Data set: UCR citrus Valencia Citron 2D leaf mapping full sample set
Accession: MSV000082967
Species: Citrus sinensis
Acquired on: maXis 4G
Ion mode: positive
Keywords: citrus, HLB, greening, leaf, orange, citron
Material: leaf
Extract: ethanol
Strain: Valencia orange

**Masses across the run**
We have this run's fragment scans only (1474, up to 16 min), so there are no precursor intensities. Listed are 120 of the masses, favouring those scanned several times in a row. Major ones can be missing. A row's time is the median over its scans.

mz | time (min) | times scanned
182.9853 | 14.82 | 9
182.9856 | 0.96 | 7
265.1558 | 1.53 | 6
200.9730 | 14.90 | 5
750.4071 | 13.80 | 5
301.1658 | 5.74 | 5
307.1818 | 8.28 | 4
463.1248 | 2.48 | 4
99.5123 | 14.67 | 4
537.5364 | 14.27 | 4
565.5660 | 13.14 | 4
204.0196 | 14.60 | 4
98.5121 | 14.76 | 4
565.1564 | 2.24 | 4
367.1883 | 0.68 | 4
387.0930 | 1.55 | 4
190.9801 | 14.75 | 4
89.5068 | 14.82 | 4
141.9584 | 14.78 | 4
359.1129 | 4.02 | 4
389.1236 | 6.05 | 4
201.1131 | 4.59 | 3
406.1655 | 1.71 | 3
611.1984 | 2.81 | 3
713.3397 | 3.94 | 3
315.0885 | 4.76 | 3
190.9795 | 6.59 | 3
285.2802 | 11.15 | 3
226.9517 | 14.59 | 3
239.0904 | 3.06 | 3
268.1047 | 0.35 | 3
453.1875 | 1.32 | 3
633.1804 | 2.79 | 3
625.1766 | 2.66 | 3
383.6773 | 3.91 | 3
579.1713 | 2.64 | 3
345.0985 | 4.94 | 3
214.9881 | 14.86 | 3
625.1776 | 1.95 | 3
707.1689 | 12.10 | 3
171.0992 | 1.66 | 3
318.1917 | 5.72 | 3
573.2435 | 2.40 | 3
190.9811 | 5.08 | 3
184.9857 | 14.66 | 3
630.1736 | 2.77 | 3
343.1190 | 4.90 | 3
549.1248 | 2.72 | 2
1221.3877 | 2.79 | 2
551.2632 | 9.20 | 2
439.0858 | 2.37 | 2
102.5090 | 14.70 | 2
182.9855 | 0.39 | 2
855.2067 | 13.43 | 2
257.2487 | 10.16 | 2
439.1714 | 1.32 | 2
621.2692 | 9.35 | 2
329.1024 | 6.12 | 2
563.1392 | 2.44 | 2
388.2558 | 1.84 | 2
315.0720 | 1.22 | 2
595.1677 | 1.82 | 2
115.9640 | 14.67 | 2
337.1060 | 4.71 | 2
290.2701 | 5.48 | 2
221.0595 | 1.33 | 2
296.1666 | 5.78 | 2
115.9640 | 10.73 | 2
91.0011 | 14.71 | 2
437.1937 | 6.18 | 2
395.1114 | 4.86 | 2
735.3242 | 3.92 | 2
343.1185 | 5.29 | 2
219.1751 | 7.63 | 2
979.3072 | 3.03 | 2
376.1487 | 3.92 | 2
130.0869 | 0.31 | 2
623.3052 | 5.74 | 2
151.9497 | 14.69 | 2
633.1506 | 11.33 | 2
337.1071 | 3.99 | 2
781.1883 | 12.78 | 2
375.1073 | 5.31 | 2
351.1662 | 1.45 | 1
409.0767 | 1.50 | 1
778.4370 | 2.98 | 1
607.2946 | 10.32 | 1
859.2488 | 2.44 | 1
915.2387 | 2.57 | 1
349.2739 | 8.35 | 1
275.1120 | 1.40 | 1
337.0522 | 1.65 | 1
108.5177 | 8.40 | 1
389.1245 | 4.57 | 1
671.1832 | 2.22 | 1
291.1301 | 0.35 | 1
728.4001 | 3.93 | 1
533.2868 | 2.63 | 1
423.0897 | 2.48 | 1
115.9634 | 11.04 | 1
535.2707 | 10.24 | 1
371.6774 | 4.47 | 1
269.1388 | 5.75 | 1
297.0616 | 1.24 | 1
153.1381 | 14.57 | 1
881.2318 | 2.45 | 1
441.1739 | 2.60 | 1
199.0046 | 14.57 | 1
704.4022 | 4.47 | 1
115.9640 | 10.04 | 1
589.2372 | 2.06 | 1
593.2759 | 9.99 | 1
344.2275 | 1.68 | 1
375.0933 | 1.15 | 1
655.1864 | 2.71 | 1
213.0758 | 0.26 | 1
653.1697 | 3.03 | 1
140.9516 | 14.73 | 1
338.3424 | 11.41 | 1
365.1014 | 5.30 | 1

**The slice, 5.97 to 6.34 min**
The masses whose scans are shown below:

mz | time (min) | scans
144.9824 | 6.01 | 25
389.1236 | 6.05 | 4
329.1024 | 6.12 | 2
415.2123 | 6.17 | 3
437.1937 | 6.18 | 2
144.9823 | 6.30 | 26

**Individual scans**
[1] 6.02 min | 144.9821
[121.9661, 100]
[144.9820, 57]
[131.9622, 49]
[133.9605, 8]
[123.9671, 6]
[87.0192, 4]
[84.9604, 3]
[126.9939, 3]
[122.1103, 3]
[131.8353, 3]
Reads as inorganic or metal-containing ion.

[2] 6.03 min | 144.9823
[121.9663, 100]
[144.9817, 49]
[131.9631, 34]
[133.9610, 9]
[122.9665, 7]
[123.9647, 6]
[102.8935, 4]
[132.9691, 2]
Reads as inorganic or metal-containing ion.

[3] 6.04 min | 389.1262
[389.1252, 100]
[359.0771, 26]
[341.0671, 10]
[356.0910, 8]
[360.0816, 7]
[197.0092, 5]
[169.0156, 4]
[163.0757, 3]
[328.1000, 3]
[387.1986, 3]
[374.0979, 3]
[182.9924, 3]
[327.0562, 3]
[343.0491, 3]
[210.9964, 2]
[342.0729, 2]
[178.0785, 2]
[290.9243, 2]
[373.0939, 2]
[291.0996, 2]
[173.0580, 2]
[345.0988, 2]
C20H21O8+; most likely C20H20O8 as [M+H]+. No structure assigned. A better scan would help confirm this.
Peaks:
- 163.0757 C10H11O2+
- 173.0580 C11H9O2+
- 197.0092 C8H5O6+
- 291.0996 C19H15O3+
- 341.0671 C18H13O7+
- 345.0988 C18H17O7+ loss of C2H4O
- 359.0771 C18H15O8+ loss of C2H6
- 373.0939 C19H17O8+ loss of CH4
- 389.1252 C20H21O8+ precursor
Possible structures for C20H20O8 [M+H]+ (probability):
- 9% 5-Demethylnobiletin, COc1ccc(-c2cc(=O)c3c(O)c(OC)c(OC)c(OC)c3o2)cc1OC
- 5% 4'-hydroxy-3',5,6,7,8-pentamethoxyflavone, COc1cc(-c2cc(=O)c3c(OC)c(OC)c(OC)c(OC)c3o2)ccc1O
- 4% UNII-8YB4C23QVN, COc1ccc(-c2cc(=O)c3c(OC)c(OC)c(O)c(OC)c3o2)cc1OC
- 3% 3'-Demethylnobiletin, COc1ccc(-c2cc(=O)c3c(OC)c(OC)c(OC)c(OC)c3o2)cc1O
- 79% none of these

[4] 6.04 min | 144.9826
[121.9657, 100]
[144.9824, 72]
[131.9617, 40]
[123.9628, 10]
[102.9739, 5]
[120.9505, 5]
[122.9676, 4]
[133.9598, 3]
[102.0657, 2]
Reads as inorganic or metal-containing ion.

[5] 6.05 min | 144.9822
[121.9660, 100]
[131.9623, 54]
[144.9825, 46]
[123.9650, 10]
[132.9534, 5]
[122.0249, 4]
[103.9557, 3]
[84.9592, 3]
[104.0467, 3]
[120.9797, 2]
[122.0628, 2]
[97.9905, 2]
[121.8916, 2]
Reads as inorganic or metal-containing ion.

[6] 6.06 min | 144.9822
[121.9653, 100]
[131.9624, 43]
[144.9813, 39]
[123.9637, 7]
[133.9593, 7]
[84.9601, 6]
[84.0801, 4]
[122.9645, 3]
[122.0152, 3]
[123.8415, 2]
Reads as inorganic or metal-containing ion.

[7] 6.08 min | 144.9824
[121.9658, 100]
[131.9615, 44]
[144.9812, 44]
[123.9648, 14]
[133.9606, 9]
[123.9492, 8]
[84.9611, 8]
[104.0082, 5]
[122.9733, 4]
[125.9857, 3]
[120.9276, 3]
Reads as inorganic or metal-containing ion.

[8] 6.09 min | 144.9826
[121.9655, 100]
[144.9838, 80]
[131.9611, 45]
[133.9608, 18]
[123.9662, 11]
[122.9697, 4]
Tentative composition C5H2N2NaS+. A better scan would help confirm this. Some main peaks are unassigned, so the spectrum may be mixed.

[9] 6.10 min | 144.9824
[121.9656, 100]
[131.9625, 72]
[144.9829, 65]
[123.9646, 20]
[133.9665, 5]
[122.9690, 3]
Reads as inorganic or metal-containing ion.

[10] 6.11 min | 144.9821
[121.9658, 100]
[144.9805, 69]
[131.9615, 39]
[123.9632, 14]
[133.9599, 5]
Reads as inorganic or metal-containing ion.

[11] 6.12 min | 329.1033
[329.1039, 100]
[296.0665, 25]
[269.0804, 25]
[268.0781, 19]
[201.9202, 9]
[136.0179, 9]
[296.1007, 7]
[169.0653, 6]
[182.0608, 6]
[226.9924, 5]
Tentative composition C18H17O6+.
Peaks:
- 169.0653 C12H9O+
- 269.0804 C16H13O4+ loss of C2H4O2
- 329.1039 C18H17O6+ precursor
Possible structures for C18H16O6 [M+H]+ (probability):
- 16% COc1cc2c(c(O)c1C)C(=O)c1c(cc(OC)c(C)c1O)C2=O
- 3% 2-hydroxy-3,5,6-trimethoxyphenanthrene-9-carboxylic acid, COc1cc2c(cc1O)cc(C(=O)O)c1ccc(OC)c(OC)c12
- 81% none of these

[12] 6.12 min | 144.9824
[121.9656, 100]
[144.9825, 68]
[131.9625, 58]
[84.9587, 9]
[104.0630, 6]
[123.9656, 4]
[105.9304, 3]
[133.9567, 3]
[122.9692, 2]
Reads as inorganic or metal-containing ion.

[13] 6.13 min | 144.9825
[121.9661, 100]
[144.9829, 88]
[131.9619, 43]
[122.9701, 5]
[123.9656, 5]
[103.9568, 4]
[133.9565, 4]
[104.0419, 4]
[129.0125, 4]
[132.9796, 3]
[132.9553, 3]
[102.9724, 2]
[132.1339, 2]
Tentative composition C5H2N2NaS+. A better scan would help confirm this. Some main peaks are unassigned, so the spectrum may be mixed.

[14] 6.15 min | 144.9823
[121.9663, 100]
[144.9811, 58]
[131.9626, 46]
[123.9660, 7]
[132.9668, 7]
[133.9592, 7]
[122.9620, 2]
Reads as inorganic or metal-containing ion.

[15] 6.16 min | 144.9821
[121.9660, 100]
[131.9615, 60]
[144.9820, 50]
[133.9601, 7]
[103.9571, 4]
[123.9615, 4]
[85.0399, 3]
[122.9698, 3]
Reads as inorganic or metal-containing ion.

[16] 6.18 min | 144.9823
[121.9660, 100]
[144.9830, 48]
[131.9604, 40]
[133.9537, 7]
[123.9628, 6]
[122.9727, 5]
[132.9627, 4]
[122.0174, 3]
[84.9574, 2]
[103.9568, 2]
Reads as inorganic or metal-containing ion.

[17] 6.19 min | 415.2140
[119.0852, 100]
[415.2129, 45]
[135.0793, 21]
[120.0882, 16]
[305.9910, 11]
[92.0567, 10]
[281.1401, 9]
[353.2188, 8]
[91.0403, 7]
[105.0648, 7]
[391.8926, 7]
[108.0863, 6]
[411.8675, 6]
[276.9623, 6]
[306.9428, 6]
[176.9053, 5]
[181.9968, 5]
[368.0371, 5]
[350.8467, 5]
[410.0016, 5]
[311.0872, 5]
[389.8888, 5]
C24H31O6+; most likely C24H30O6 as [M+H]+. No structure assigned. A better scan would help confirm this.
Peaks:
- 119.0852 C9H11+
- 135.0793 C9H11O+
- 415.2129 C24H31O6+ precursor

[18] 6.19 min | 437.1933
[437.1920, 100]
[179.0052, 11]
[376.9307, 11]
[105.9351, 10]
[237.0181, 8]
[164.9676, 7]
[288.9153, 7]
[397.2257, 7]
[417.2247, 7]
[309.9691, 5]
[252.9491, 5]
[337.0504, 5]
Comes out with scan 17, and together they fit one molecule, C24H30O6, as [M+H]+ there and [M+Na]+ here. That would make the ion C24H30NaO6+.

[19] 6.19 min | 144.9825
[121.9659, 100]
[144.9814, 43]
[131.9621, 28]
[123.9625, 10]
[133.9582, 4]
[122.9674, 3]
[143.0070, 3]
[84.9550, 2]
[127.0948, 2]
Reads as inorganic or metal-containing ion.

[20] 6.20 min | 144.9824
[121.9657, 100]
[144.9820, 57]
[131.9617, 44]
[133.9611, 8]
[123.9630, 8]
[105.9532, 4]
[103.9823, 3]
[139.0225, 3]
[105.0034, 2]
Reads as inorganic or metal-containing ion.

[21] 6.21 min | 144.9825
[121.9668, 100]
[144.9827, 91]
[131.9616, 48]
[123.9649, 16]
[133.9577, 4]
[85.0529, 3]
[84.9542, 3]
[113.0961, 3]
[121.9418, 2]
Reads as inorganic or metal-containing ion.

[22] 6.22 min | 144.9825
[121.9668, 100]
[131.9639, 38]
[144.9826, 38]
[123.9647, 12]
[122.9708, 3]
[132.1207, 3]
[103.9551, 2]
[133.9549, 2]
Reads as inorganic or metal-containing ion.

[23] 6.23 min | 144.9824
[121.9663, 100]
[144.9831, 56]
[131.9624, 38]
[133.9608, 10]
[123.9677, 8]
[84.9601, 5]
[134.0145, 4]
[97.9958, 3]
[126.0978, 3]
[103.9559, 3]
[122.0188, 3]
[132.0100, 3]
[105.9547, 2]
Reads as inorganic or metal-containing ion.

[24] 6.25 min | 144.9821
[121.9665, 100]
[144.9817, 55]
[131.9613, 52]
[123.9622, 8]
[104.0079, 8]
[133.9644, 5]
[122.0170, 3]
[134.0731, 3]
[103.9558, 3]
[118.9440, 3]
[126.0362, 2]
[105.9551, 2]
Reads as inorganic or metal-containing ion.

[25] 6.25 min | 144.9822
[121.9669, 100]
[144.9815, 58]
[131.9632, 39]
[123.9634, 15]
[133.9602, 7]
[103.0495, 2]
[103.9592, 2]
Reads as inorganic or metal-containing ion.

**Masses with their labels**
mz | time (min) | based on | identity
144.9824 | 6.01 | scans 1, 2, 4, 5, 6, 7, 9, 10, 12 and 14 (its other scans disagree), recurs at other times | probably an inorganic or metal-containing ion (perhaps background, or a peak's tail)
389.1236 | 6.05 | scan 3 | probably C20H20O8 [M+H]+
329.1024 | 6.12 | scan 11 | tentatively C18H17O6+
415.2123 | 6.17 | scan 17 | probably C24H30O6 [M+H]+
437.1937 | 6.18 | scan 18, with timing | probably [M+Na]+ of the molecule that gives 415.2123 (C24H30O6)
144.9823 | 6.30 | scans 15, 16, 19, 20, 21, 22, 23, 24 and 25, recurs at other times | probably an inorganic or metal-containing ion (perhaps background, or a peak's tail)

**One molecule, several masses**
- At 6.17 min, 2 masses probably come from one molecule, C24H30O6: 415.2123 [M+H]+ and 437.1937 [M+Na]+.